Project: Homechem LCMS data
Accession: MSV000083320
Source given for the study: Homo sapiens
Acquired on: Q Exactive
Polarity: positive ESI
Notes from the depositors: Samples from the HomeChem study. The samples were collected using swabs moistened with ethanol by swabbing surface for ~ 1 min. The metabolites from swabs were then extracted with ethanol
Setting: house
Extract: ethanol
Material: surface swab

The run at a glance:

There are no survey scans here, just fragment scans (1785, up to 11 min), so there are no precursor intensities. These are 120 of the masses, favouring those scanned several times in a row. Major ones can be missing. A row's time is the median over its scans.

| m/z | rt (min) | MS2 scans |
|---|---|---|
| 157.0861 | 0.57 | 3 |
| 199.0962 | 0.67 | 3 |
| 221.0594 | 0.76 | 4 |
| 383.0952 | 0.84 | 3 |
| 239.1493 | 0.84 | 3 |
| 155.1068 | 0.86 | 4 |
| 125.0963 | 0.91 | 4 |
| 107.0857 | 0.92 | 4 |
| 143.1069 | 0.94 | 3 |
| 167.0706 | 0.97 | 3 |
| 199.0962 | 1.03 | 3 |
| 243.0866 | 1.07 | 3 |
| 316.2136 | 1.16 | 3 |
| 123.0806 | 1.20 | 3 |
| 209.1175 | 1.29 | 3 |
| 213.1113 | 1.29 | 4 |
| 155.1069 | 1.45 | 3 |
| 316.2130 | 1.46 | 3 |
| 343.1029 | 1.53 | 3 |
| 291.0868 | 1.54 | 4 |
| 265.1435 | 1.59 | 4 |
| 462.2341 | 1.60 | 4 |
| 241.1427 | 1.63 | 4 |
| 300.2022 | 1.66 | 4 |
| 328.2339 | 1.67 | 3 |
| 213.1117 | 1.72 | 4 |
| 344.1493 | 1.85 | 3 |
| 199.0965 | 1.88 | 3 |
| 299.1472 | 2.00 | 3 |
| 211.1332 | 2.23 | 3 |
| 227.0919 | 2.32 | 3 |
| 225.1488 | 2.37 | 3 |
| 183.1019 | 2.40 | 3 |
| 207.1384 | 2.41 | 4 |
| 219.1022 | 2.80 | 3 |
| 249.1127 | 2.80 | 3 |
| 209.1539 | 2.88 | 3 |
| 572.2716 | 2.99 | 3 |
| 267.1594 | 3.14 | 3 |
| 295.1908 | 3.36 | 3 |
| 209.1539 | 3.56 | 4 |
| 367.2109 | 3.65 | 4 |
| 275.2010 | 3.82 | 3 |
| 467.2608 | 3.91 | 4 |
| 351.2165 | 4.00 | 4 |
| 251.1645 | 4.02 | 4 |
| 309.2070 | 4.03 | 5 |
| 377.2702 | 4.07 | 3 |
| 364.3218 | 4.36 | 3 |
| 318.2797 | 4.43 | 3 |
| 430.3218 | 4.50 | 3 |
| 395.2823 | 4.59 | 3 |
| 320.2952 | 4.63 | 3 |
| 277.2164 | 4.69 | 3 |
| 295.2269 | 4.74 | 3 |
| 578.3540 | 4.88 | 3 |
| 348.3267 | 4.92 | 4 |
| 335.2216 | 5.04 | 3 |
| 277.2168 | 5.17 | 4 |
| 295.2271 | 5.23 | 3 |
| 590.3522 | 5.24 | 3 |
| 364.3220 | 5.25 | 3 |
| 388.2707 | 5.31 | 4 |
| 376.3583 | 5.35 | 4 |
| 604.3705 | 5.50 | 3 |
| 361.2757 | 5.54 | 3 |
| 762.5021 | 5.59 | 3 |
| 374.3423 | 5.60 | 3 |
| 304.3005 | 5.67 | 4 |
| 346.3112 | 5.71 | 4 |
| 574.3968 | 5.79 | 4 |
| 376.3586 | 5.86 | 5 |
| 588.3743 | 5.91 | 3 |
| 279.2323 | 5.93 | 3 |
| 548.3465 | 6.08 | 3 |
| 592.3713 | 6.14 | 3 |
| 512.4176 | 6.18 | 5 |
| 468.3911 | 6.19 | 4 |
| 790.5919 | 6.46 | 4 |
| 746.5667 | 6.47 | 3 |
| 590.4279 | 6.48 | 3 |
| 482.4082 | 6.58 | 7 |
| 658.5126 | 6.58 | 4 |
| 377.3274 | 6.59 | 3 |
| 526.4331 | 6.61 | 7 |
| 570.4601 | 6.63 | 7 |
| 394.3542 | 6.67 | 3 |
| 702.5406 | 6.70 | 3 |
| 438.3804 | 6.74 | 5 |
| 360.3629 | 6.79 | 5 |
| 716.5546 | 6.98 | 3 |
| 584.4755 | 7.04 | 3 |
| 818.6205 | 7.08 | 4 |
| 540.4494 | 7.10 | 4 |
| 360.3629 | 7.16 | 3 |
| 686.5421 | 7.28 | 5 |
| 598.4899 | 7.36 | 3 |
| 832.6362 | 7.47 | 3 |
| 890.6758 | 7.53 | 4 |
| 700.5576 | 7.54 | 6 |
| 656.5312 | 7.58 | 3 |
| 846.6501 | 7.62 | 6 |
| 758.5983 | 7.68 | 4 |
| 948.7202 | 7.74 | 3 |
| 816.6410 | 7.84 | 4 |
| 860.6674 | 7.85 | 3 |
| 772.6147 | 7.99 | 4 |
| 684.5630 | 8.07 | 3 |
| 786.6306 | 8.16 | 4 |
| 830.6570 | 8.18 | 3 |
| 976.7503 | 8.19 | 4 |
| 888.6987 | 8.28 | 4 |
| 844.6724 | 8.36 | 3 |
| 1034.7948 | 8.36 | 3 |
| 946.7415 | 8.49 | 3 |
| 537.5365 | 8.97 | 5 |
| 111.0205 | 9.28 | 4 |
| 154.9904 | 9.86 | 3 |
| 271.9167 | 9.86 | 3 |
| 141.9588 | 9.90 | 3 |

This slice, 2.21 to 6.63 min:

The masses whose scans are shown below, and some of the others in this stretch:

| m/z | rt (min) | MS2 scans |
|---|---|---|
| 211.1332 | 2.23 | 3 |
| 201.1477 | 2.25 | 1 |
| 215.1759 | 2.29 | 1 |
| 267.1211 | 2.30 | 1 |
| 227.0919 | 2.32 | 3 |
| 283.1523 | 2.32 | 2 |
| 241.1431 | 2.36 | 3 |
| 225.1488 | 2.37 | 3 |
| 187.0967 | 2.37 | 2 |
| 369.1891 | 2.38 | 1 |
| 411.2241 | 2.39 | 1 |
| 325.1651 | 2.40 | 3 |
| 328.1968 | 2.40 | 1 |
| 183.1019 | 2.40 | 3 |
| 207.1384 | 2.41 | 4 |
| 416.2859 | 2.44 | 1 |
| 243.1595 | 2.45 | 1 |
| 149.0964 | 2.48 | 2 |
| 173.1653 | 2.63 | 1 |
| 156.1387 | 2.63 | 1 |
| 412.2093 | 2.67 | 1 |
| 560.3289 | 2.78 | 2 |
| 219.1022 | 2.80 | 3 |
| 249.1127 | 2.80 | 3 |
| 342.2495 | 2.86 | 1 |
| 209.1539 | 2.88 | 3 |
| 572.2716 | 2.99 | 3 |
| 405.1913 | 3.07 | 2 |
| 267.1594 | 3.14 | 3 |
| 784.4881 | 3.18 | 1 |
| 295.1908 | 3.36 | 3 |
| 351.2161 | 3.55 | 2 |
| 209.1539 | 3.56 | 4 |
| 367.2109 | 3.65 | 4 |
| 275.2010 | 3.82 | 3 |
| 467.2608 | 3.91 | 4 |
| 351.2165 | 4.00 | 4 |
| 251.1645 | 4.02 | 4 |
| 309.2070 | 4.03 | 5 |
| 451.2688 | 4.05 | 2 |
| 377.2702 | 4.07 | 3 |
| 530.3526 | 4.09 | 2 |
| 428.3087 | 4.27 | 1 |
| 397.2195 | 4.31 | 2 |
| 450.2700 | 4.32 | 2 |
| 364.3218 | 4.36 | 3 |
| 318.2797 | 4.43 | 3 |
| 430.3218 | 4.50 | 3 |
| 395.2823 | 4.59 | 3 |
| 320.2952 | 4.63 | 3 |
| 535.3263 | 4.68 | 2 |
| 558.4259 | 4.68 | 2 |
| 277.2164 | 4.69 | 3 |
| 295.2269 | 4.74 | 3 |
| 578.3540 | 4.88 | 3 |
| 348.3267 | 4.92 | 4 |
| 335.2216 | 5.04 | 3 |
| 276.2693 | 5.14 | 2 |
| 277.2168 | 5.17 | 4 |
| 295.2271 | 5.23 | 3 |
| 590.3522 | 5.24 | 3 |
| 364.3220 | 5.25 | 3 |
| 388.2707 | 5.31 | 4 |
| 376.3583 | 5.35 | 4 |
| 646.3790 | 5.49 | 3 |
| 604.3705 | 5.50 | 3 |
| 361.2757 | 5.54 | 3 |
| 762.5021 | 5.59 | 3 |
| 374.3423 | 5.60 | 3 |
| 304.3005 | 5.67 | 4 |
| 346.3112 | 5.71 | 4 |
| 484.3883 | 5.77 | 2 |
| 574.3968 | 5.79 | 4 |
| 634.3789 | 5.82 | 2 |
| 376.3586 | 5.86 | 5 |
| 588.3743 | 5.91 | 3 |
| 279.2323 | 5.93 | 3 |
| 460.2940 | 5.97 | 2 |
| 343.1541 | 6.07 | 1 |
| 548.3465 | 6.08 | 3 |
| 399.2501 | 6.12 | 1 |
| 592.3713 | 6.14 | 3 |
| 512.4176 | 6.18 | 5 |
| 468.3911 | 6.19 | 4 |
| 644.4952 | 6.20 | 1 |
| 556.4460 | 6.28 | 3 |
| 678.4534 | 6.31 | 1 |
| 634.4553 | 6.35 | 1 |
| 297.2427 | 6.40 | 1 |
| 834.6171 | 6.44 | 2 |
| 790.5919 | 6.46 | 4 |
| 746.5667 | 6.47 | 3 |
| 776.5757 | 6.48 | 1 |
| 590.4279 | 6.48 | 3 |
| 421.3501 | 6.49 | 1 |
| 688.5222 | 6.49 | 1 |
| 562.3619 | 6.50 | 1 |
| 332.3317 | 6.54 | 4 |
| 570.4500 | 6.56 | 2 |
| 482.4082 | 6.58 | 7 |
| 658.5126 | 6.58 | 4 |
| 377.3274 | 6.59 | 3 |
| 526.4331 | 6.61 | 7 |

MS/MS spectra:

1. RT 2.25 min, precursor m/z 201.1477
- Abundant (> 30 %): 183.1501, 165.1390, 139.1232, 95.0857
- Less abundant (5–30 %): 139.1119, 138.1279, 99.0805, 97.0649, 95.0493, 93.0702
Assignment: C11H21O3+; most likely C11H20O3 as [M+H]+. No structure assigned.

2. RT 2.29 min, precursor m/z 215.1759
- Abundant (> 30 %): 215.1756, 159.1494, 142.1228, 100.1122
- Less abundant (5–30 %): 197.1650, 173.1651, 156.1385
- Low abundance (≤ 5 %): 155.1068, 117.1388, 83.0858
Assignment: Composition C11H23N2O2+; not identified further. Class: Carboxylic acids and derivatives.
Peak formulas, by exact mass: 215.1756 C11H23N2O2+ precursor; 197.1650 C11H21N2O+ (H2O lost); 173.1651 C9H21N2O+ (C2H2O lost); 159.1494 C8H19N2O+ (C3H4O lost); 156.1385 C9H18NO+ (C2H5NO lost); 155.1068 C9H15O2+ (C2H8N2 lost); 142.1228 C8H16NO+ (C3H7NO lost); 100.1122 C6H14N+ (C5H9NO2 lost); 83.0858 C6H11+ (C5H12N2O2 lost)

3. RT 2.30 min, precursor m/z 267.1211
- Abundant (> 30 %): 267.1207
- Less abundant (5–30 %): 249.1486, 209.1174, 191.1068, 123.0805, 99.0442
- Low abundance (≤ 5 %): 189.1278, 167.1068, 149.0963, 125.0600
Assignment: C12H20NaO5+; most likely C12H20O5 as [M+Na]+. No structure assigned.
Peak formulas, by exact mass: 267.1207 C12H20NaO5+ precursor; 209.1174 C12H17O3+; 191.1068 C12H15O2+; 167.1068 C10H15O2+ (C2H5NaO3 lost); 149.0963 C10H13O+; 125.0600 C7H9O2+ (C5H11NaO3 lost); 123.0805 C8H11O+ (C4H9NaO4 lost); 99.0442 C5H7O2+ (C7H13NaO3 lost)

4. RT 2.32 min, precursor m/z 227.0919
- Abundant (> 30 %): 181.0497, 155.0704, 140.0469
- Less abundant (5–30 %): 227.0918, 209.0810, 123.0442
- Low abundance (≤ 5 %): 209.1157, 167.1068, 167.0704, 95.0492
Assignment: Tentatively COc1cc(C(=O)CCO)cc(OC)c1O or a related isomer (C11H14O5, [M+H]+). Class: Organooxygen compounds.
Candidates for C11H14O5 [M+H]+, with the chance of each: COc1cc(C(=O)CCO)cc(OC)c1O (0.40); none of these (0.60)
Peak formulas, by exact mass: 227.0918 C11H15O5+ precursor; 209.0810 C11H13O4+ (H2O lost); 181.0497 C9H9O4+ (C2H6O lost); 167.0704 C9H11O3+ (C2H4O2 lost); 155.0704 C8H11O3+ (C3H4O2 lost); 140.0469 C7H8O3+•; 123.0442 C7H7O2+ (C4H8O3 lost)

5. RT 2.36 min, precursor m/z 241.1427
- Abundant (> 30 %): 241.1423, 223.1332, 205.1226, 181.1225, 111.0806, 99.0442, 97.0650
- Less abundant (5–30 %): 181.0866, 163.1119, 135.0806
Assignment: Neutral losses: H2O to 223.1332, 2 H2O to 205.1226, C2H4O2 to 181.1225. Low-mass fragments fit 163.1119 C11H15O+, 135.0806 C9H11O+, 111.0806 C7H11O+, 99.0442 C5H7O2+, 97.0650 C6H9O+.

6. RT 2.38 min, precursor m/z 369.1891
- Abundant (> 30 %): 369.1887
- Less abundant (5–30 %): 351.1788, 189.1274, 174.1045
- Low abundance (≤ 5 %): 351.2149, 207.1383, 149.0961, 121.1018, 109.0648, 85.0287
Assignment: Ion formula probably C14H29N2O9+. A better scan would help confirm this.
Candidates for C14H28N2O9 [M+H]+, with the chance of each: NC(=O)NC(=O)OCCOCCOCCOCCOCCOCCO (in silico) (0.11); none of these (0.89)
Peak formulas, by exact mass: 369.1887 C14H29N2O9+ precursor; 207.1383 C13H19O2+; 189.1274 C13H17O+; 174.1045 C12H14O+•; 149.0961 C10H13O+; 121.1018 C9H13+; 109.0648 C7H9O+; 85.0287 C4H5O2+

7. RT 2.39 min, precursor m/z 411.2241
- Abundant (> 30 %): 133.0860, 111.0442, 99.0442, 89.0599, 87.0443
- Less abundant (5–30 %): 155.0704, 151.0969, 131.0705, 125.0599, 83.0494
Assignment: C18H35O10+; most likely C18H34O10 as [M+H]+. No structure assigned.
Candidates for C18H34O10 [M+H]+, with the chance of each: OCCOCCOCCOC1COC2C(OCCOCCOCCO)COC12 (in silico) (0.10); none of these (0.90)
Peak formulas, by exact mass: 155.0704 C8H11O3+; 151.0969 C6H15O4+; 133.0860 C6H13O3+; 131.0705 C6H11O3+; 125.0599 C7H9O2+; 111.0442 C6H7O2+; 99.0442 C5H7O2+; 89.0599 C4H9O2+; 87.0443 C4H7O2+; 83.0494 C5H7O+

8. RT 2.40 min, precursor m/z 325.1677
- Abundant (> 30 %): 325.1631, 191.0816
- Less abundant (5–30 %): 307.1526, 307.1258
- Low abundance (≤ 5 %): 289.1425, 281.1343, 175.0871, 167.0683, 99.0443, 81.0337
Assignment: Low-mass fragments fit 99.0443 C5H7O2+, 81.0337 C5H5O+.

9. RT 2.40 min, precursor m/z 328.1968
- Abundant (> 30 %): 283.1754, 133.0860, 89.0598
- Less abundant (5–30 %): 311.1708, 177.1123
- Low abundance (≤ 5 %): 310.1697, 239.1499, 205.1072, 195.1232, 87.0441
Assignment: [M+NH4]+ of C13H26O8, probably O=COCCOCCOCCOCCOCCOCCO. Class: Carboxylic acids and derivatives.
Candidates for C13H26O8 [M+NH4]+, with the chance of each: O=COCCOCCOCCOCCOCCOCCO (0.73); none of these (0.27)
Peak formulas, by exact mass: 311.1708 C13H27O8+ (NH3 lost); 283.1754 C12H27O7+ (CH3NO lost); 177.1123 C8H17O4+ (piece *CCOCCOCCOCCO); 133.0860 C6H13O3+ (piece *CCOCCOCCO); 89.0598 C4H9O2+ (piece *CCOCCO)

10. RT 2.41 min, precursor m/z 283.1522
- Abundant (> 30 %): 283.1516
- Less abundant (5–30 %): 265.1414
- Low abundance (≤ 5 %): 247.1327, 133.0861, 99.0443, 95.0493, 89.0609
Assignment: C13H24NaO5+; most likely C13H24O5 as [M+Na]+. No structure assigned.
Peak formulas, by exact mass: 283.1516 C13H24NaO5+ precursor; 265.1414 C13H22NaO4+ (H2O lost); 99.0443 C5H7O2+ (C8H17NaO3 lost)

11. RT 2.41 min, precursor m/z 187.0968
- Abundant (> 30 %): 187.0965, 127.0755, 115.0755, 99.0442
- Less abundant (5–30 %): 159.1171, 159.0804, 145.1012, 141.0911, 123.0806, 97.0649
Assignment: C9H15O4+; most likely C9H14O4 as [M+H]+. No structure assigned.
Peak formulas, by exact mass: 187.0965 C9H15O4+ precursor; 141.0911 C8H13O2+ (CH2O2 lost); 127.0755 C7H11O2+ (C2H4O2 lost); 123.0806 C8H11O+ (CH2O2 + H2O lost); 115.0755 C6H11O2+ (C3H4O2 lost); 99.0442 C5H7O2+ (C4H8O2 lost); 97.0649 C6H9O+ (C3H6O3 lost)

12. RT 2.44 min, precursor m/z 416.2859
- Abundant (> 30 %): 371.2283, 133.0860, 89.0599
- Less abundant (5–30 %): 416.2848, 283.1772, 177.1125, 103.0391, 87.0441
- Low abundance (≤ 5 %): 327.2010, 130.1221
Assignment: C18H42NO9+; most likely C18H38O9 as [M+NH4]+. No structure assigned. Class: Organooxygen compounds.
Candidates for C18H38O9 [M+NH4]+, with the chance of each: 3,6,9,12,15,18,21,24-octaoxahexacosan-1-ol, CCOCCOCCOCCOCCOCCOCCOCCOCCO (0.41); none of these (0.59)
Peak formulas, by exact mass: 416.2848 C18H42NO9+ precursor; 371.2283 C16H35O9+ (C2H7N lost); 177.1125 C8H17O4+; 133.0860 C6H13O3+; 103.0391 C4H7O3+; 89.0599 C4H9O2+; 87.0441 C4H7O2+

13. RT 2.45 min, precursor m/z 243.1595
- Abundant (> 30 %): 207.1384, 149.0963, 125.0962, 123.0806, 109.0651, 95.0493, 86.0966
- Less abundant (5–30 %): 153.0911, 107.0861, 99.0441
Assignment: Neutral losses: 2 H2O to 207.1384. Low-mass fragments fit 125.0962 C8H13O+, 123.0806 C8H11O+, 109.0651 C7H9O+, 107.0861 C8H11+, 99.0441 C5H7O2+, 95.0493 C6H7O+, 86.0966 C5H12N+.

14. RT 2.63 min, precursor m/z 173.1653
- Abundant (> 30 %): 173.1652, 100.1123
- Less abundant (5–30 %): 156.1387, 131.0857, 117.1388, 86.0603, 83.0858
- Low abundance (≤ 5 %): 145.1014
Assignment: Composition C9H21N2O+; not identified further. Class: Carboxylic acids and derivatives. Possibly formed in the source.
Peak formulas, by exact mass: 173.1652 C9H21N2O+ precursor; 156.1387 C9H18NO+ (NH3 lost); 117.1388 C6H17N2+ (C3H4O lost); 100.1123 C6H14N+ (C3H7NO lost); 86.0603 C4H8NO+ (C5H13N lost); 83.0858 C6H11+ (C3H10N2O lost)

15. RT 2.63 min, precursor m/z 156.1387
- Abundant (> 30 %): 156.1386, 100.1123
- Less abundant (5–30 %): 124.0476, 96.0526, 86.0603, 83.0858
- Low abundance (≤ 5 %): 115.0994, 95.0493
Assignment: Composition C9H18NO+; not identified further. Possibly formed in the source.
Peak formulas, by exact mass: 156.1386 C9H18NO+ precursor; 100.1123 C6H14N+ (C3H4O lost); 86.0603 C4H8NO+ (C5H10 lost); 83.0858 C6H11+ (C3H7NO lost)

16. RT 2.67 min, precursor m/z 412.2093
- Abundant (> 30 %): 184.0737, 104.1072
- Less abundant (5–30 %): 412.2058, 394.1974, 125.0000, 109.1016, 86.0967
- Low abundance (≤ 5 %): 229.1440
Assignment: Tentatively the lipid LPC 9:1;O (C17H34NO8P, [M+H]+).
Peak formulas, by exact mass: 412.2058 C17H35NO8P+ precursor; 229.1440 C12H21O4+ (C5H14NO4P lost); 184.0737 C5H15NO4P+; 125.0000 C2H6O4P+; 109.1016 C8H13+; 104.1072 C5H14NO+; 86.0967 C5H12N+

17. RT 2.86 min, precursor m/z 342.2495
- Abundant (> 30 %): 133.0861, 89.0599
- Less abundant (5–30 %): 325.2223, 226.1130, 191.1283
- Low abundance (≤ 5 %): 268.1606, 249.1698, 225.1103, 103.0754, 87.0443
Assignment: C15H36NO7+; most likely C15H32O7 as [M+NH4]+. No structure assigned. Class: Organooxygen compounds.
Candidates for C15H32O7 [M+NH4]+, with the chance of each: CC(O)COC(C)COC(C)COCCOCCOCCO (in silico) (0.10); CC(CO)OCC(C)OCC(C)OCCOCCOCCO (in silico) (0.07); none of these (0.83)
Peak formulas, by exact mass: 325.2223 C15H33O7+ (NH3 lost); 133.0861 C6H13O3+; 89.0599 C4H9O2+; 87.0443 C4H7O2+

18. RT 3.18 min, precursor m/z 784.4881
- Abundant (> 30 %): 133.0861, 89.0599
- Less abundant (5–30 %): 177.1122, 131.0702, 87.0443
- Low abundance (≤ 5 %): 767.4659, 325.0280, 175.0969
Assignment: [M+NH4]+ of C34H70O18, probably HO-PEG17-OH, OCCOCCOCCOCCOCCOCCOCCOCCOCCOCCOCCOCCOCCOCCOCCOCCOCCO. Class: Organooxygen compounds.
Candidates for C34H70O18 [M+NH4]+, with the chance of each: HO-PEG17-OH, OCCOCCOCCOCCOCCOCCOCCOCCOCCOCCOCCOCCOCCOCCOCCOCCOCCO (0.87); none of these (0.13)
Peak formulas, by exact mass: 177.1122 C8H17O4+ (piece *CCOCCOCCOCCO); 133.0861 C6H13O3+ (piece *CCOCCOCCO); 131.0702 C6H11O3+; 89.0599 C4H9O2+ (piece *CCOCCO); 87.0443 C4H7O2+

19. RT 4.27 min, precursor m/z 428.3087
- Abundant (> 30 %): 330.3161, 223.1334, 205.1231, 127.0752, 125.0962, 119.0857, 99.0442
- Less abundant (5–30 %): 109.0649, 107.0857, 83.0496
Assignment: Low-mass fragments fit 125.0962 C8H13O+, 119.0857 C9H11+, 109.0649 C7H9O+, 107.0857 C8H11+, 99.0442 C5H7O2+, 83.0496 C5H7O+.

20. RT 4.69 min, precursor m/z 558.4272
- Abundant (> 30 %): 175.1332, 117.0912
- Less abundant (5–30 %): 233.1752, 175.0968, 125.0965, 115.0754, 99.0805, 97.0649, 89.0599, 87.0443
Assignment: Precursor ion composition C33H56N3O4+; no structure assigned.
Peak formulas, by exact mass: 233.1752 C12H25O4+; 175.1332 C9H19O3+; 175.0968 C8H15O4+; 125.0965 C8H13O+; 117.0912 C6H13O2+; 115.0754 C6H11O2+; 99.0805 C6H11O+; 97.0649 C6H9O+; 87.0443 C4H7O2+

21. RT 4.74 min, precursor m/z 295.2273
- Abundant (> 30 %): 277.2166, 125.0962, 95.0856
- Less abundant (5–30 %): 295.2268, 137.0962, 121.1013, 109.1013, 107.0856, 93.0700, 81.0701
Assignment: Composition C18H31O3+; not identified further.
Peak formulas, by exact mass: 295.2268 C18H31O3+ precursor; 277.2166 C18H29O2+ (H2O lost); 137.0962 C9H13O+ (C9H18O2 lost); 125.0962 C8H13O+ (C10H18O2 lost); 121.1013 C9H13+ (C9H18O3 lost); 109.1013 C8H13+ (C10H18O3 lost); 107.0856 C8H11+ (C10H20O3 lost); 95.0856 C7H11+; 93.0700 C7H9+; 81.0701 C6H9+

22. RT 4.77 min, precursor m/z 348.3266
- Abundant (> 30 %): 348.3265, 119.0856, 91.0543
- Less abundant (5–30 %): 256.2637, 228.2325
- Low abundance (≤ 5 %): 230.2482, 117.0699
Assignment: Composition C23H42NO+; not identified further. Class: Benzene and substituted derivatives.
Peak formulas, by exact mass: 348.3265 C23H42NO+ precursor; 256.2637 C16H34NO+ (C7H8 lost); 228.2325 C14H30NO+ (C9H12 lost); 119.0856 C9H11+; 91.0543 C7H7+

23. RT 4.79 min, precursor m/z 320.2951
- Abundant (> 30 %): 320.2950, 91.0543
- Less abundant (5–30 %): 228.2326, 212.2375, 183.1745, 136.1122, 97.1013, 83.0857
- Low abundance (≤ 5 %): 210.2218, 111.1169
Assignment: C21H38NO+; most likely C21H38NO as [M]+. No structure assigned. Class: Benzene and substituted derivatives.
Peak formulas, by exact mass: 320.2950 C21H38NO+ precursor; 228.2326 C14H30NO+ (C7H8 lost); 212.2375 C14H30N+ (C7H8O lost); 183.1745 C12H23O+ (C9H15N lost); 136.1122 C9H14N+ (C12H24O lost); 111.1169 C8H15+; 97.1013 C7H13+; 91.0543 C7H7+; 83.0857 C6H11+

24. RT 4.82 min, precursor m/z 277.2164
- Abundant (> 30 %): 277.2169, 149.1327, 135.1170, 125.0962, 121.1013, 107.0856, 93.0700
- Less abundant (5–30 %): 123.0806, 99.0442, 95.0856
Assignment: Composition C18H29O2+; not identified further. Class: Prenol lipids.
Peak formulas, by exact mass: 277.2169 C18H29O2+ precursor; 149.1327 C11H17+ (C7H12O2 lost); 135.1170 C10H15+ (C8H14O2 lost); 125.0962 C8H13O+ (C10H16O lost); 123.0806 C8H11O+ (C10H18O lost); 121.1013 C9H13+ (C9H16O2 lost); 107.0856 C8H11+ (C10H18O2 lost); 99.0442 C5H7O2+ (C13H22 lost); 95.0856 C7H11+ (C11H18O2 lost); 93.0700 C7H9+ (C11H20O2 lost)

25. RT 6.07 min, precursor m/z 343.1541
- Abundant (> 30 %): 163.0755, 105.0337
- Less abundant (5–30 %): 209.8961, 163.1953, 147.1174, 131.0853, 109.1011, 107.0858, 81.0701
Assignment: Composition C20H23O5+; not identified further. Class: Benzene and substituted derivatives.
Peak formulas, by exact mass: 163.0755 C10H11O2+ (C10H12O3 lost); 147.1174 C11H15+ (C9H8O5 lost); 131.0853 C10H11+; 109.1011 C8H13+; 107.0858 C8H11+; 105.0337 C7H5O+; 81.0701 C6H9+

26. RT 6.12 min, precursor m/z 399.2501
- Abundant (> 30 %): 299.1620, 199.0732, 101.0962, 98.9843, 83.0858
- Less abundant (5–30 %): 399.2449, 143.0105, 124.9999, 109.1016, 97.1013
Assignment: Tentative: Tri(butoxyethyl)phosphate (C18H39O7P, [M+H]+), CCCCOCCOP(=O)(OCCOCCCC)OCCOCCCC, or a close isomer. Belongs to Organic acids and derivatives / Organic phosphoric acids and derivatives.
Peak formulas, by exact mass: 299.1620 C12H28O6P+ (C6H12O lost); 199.0732 C6H16O5P+; 143.0105 C2H8O5P+; 124.9999 C2H6O4P+; 101.0962 C6H13O+; 98.9843 H4O4P+; 83.0858 C6H11+

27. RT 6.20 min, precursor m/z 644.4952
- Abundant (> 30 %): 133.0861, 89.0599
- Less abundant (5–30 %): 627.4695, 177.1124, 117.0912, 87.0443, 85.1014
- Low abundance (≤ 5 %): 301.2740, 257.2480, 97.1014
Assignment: Composition C32H70NO11+; not identified further. Class: Organooxygen compounds.
Peak formulas, by exact mass: 627.4695 C32H67O11+ (NH3 lost); 257.2480 C16H33O2+; 177.1124 C8H17O4+; 133.0861 C6H13O3+; 117.0912 C6H13O2+; 89.0599 C4H9O2+; 87.0443 C4H7O2+; 85.1014 C6H13+

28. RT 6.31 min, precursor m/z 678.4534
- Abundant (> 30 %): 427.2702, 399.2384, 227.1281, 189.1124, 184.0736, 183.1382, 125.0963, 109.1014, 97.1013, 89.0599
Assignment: Lipid: PC O-30:7 (C38H64NO7P, [M+H]+).
Peak formulas, by exact mass: 227.1281 C12H19O4+; 189.1124 C9H17O4+; 184.0736 C5H15NO4P+; 183.1382 C11H19O2+; 125.0963 C8H13O+; 109.1014 C8H13+; 97.1013 C7H13+

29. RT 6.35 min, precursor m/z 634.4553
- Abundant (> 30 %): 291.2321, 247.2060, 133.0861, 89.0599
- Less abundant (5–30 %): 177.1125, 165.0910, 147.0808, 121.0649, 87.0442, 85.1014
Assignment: Putatively Nonoxynol-9 (C33H60O10, [M+NH4]+): C(CCCCCCC)Cc1ccc(OCCOCCOCCOCCOCCOCCOCCOCCOCCO)cc1 Regioisomers cannot be ruled out by MS2. Compound class: Benzenoids > Phenol ethers.
Peak formulas, by exact mass: 291.2321 C19H31O2+ (piece *CCOCCOc1ccc(CCCCCCCCC)cc1); 247.2060 C17H27O+ (piece *CCOc1ccc(CCCCCCCCC)cc1); 177.1125 C8H17O4+ (piece *CCOCCOCCOCCO); 165.0910 C10H13O2+; 147.0808 C10H11O+; 133.0861 C6H13O3+ (piece *CCOCCOCCO); 121.0649 C8H9O+; 89.0599 C4H9O2+ (piece *CCOCCO); 87.0442 C4H7O2+; 85.1014 C6H13+ (piece *CCCCCC)

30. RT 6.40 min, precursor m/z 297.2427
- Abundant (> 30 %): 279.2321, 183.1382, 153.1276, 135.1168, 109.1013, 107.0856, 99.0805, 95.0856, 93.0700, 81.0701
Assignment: Composition C18H33O3+; not identified further.
Peak formulas, by exact mass: 279.2321 C18H31O2+ (H2O lost); 183.1382 C11H19O2+ (C7H14O lost); 153.1276 C10H17O+ (C8H16O2 lost); 135.1168 C10H15+ (C8H18O3 lost); 109.1013 C8H13+ (C10H20O3 lost); 107.0856 C8H11+ (C10H22O3 lost); 99.0805 C6H11O+ (C12H22O2 lost); 95.0856 C7H11+; 93.0700 C7H9+; 81.0701 C6H9+

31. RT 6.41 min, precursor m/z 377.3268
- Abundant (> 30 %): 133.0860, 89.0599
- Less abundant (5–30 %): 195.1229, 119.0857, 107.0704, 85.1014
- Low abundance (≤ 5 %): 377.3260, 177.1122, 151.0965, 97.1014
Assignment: C21H45O5+; most likely C21H44O5 as [M+H]+. No structure assigned. Class: Organooxygen compounds.
Candidates for C21H44O5 [M+H]+, with the chance of each: 2-[2-[2-(2-tridecoxyethoxy)ethoxy]ethoxy]ethanol, CCCCCCCCCCCCCOCCOCCOCCOCCO (0.43); 2-[2-[2-[2-(11-methyldodecoxy)ethoxy]ethoxy]ethoxy]ethanol, CC(C)CCCCCCCCCCOCCOCCOCCOCCO (0.05); none of these (0.52)
Peak formulas, by exact mass: 377.3260 C21H45O5+ precursor; 195.1229 C8H19O5+ (C13H26 lost); 151.0965 C6H15O4+; 119.0857 C9H11+; 107.0704 C4H11O3+; 85.1014 C6H13+

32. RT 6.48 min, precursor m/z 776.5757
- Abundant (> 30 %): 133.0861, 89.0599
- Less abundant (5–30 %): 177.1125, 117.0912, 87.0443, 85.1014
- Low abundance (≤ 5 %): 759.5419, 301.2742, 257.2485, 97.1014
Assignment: C38H82NO14+; most likely C38H78O14 as [M+NH4]+. No structure assigned. Class: Organooxygen compounds.
Peak formulas, by exact mass: 257.2485 C16H33O2+; 177.1125 C8H17O4+; 133.0861 C6H13O3+; 117.0912 C6H13O2+; 97.1014 C7H13+; 89.0599 C4H9O2+; 87.0443 C4H7O2+; 85.1014 C6H13+

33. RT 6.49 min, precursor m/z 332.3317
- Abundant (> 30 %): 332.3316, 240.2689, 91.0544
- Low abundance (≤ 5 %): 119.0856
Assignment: [M]+ of C23H42N: Benzyl-dimethyl-tetradecylammonium, CCCCCCCCCCCCCC[N+](C)(C)Cc1ccccc1, or an isomer much like it. Class: Benzene and substituted derivatives.
Peak formulas, by exact mass: 332.3316 C23H42N+ precursor; 240.2689 C16H34N+ (C7H8 lost); 119.0856 C9H11+; 91.0544 C7H7+

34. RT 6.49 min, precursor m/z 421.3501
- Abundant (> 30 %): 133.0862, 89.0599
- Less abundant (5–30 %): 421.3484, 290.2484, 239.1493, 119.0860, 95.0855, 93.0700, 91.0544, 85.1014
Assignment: Low-mass fragments fit 133.0862 C6H13O3+, 119.0860 C9H11+, 95.0855 C7H11+, 93.0700 C7H9+, 91.0544 C7H7+, 89.0599 C4H9O2+, 85.1014 C6H13+.

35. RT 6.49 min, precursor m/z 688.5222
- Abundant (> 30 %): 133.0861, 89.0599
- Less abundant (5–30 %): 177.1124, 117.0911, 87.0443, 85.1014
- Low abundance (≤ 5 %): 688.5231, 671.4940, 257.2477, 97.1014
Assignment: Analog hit: Polidocanol | CCCCCCCCCCCCOCCOCCOCCOCCOCCOCCOCCOCCOCCO | [M+NH4]+ | delta +88.0524 | +C4H8O2. That gives C34H70O12 ([M+NH4]+). The formula is firmer than the structure.
Peak formulas, by exact mass: 688.5231 C34H74NO12+ precursor; 671.4940 C34H71O12+ (NH3 lost); 257.2477 C16H33O2+; 177.1124 C8H17O4+; 133.0861 C6H13O3+; 117.0911 C6H13O2+; 97.1014 C7H13+; 89.0599 C4H9O2+; 87.0443 C4H7O2+; 85.1014 C6H13+

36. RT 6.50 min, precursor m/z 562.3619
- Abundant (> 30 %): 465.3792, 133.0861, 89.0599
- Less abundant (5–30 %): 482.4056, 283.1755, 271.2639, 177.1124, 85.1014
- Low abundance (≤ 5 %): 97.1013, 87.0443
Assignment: C25H56NO10S+; most likely C25H52O10S as [M+NH4]+. No structure assigned. Class: Organic sulfuric acids and derivatives.
Candidates for C25H52O10S [M+NH4]+, with the chance of each: CCCCCCCCCCCCCOCCOCCOCCOCCOCCOCCOS(=O)(=O)O (0.47); none of these (0.53)
Peak formulas, by exact mass: 465.3792 C25H53O7+ (H3NO3S lost); 283.1755 C12H27O7+; 271.2639 C17H35O2+; 177.1124 C8H17O4+; 133.0861 C6H13O3+; 89.0599 C4H9O2+; 85.1014 C6H13+

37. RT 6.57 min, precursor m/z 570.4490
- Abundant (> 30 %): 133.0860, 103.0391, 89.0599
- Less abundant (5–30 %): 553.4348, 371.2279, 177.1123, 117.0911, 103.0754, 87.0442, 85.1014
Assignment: Low-mass fragments fit 133.0860 C6H13O3+, 117.0911 C6H13O2+, 103.0754 C5H11O2+, 103.0391 C4H7O3+, 89.0599 C4H9O2+, 87.0442 C4H7O2+, 85.1014 C6H13+.

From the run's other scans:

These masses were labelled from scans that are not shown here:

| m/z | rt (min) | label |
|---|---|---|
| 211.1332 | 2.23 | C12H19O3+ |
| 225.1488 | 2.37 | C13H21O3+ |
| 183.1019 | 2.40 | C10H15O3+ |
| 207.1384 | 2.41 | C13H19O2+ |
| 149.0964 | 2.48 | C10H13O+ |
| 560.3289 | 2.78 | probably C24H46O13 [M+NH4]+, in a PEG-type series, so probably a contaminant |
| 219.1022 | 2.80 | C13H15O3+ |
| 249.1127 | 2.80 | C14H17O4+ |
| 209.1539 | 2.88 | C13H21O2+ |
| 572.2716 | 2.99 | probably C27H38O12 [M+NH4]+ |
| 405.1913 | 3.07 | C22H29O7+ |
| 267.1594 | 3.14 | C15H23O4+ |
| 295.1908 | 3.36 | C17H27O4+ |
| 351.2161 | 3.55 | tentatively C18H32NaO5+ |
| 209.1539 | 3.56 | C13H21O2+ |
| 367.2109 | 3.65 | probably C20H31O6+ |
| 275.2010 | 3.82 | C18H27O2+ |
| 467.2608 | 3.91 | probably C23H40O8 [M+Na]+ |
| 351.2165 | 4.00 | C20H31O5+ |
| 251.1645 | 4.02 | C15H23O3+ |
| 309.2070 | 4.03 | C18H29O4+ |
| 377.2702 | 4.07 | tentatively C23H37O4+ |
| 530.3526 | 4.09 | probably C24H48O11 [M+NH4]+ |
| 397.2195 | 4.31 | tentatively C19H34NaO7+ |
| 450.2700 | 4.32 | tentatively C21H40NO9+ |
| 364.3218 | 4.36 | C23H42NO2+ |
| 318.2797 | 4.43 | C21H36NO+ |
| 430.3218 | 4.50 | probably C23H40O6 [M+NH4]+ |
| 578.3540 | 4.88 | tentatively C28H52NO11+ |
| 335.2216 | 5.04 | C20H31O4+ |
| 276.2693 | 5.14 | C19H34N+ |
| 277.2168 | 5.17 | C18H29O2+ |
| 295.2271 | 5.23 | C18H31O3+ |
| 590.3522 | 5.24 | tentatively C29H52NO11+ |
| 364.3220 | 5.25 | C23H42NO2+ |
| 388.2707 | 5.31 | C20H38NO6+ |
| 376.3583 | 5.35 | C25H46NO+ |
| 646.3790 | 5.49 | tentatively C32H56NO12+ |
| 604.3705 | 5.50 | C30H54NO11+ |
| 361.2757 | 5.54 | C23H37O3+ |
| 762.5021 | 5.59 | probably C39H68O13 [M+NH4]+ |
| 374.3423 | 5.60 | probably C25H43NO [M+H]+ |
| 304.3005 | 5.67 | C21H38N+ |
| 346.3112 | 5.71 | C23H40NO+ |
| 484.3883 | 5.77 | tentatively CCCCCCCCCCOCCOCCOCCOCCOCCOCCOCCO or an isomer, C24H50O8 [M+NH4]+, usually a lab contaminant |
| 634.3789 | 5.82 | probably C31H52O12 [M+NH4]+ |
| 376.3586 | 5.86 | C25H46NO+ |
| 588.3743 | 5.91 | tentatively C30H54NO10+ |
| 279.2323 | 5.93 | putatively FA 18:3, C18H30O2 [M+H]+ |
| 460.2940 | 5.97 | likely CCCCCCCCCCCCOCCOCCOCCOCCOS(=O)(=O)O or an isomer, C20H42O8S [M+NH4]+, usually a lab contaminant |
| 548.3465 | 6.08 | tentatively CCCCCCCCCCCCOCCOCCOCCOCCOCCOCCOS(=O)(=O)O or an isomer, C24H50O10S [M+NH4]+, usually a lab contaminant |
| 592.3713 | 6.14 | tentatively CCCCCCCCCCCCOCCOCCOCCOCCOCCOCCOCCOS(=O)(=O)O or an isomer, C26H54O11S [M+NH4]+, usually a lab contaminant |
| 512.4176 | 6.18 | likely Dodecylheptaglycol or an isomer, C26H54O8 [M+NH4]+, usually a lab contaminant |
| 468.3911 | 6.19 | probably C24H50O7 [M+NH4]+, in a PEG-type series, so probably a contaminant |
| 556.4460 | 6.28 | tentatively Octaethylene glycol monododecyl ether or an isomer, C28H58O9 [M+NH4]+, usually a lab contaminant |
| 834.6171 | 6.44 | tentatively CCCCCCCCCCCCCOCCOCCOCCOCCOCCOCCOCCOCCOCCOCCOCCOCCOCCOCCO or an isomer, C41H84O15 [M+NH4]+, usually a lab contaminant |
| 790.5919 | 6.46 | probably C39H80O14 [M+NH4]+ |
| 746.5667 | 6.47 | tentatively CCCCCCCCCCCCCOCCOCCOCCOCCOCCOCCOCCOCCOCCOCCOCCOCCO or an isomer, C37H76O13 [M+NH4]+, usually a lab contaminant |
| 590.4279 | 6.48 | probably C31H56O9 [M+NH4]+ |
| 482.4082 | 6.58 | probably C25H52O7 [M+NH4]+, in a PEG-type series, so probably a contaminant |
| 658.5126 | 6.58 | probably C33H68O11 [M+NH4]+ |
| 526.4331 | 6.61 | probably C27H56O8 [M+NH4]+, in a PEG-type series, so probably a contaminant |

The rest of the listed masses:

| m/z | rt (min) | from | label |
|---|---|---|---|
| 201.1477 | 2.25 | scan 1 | probably C11H20O3 [M+H]+ |
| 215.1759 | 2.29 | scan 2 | C11H23N2O2+ |
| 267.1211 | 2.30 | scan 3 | probably C12H20O5 [M+Na]+ |
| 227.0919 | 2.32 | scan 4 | tentatively COc1cc(C(=O)CCO)cc(OC)c1O or an isomer, C11H14O5 [M+H]+ |
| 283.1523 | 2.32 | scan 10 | probably C13H24O5 [M+Na]+ |
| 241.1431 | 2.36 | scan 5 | unknown |
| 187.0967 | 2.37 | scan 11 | probably C9H14O4 [M+H]+ |
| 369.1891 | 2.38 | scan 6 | tentatively C14H29N2O9+ |
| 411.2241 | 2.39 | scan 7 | probably C18H34O10 [M+H]+ |
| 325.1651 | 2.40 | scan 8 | unknown |
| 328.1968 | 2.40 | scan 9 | likely O=COCCOCCOCCOCCOCCOCCO, C13H26O8 [M+NH4]+, usually a lab contaminant |
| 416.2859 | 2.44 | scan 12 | probably C18H38O9 [M+NH4]+ |
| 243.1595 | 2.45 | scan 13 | unknown |
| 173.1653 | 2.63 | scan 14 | C9H21N2O+ |
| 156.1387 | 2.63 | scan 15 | C9H18NO+ |
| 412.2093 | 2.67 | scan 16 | tentatively LPC 9:1;O, C17H34NO8P [M+H]+ |
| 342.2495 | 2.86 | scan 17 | probably C15H32O7 [M+NH4]+, in a PEG-type series, so probably a contaminant |
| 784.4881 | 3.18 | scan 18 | likely HO-PEG17-OH, C34H70O18 [M+NH4]+, usually a lab contaminant |
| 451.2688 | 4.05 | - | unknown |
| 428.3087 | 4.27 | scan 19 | unknown |
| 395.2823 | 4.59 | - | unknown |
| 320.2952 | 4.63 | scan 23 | probably C21H38NO [M]+ |
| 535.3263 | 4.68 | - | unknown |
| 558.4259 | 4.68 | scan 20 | C33H56N3O4+ |
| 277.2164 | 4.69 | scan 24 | C18H29O2+ |
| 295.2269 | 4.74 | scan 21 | C18H31O3+ |
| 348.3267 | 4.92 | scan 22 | C23H42NO+ |
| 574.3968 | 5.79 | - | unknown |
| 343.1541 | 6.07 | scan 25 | C20H23O5+ |
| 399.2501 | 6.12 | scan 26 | tentatively Tri(butoxyethyl)phosphate or an isomer, C18H39O7P [M+H]+, usually a lab contaminant |
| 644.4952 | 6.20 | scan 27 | C32H70NO11+ |
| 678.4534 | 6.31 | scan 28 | PC O-30:7, C38H64NO7P [M+H]+ |
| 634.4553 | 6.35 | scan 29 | putatively Nonoxynol-9, C33H60O10 [M+NH4]+, usually a lab contaminant |
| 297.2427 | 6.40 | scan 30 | C18H33O3+ |
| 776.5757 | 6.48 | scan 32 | probably C38H78O14 [M+NH4]+ |
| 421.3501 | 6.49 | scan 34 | unknown |
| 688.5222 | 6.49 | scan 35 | probably C34H70O12 [M+NH4]+ |
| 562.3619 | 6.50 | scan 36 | probably C25H52O10S [M+NH4]+, in a PEG-type series, so probably a contaminant |
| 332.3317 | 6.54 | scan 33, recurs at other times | Benzyl-dimethyl-tetradecylammonium or an isomer, C23H42N [M]+, usually a lab contaminant (perhaps background, or a peak's tail) |
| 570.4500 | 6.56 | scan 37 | unknown |
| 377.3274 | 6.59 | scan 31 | probably C21H44O5 [M+H]+ |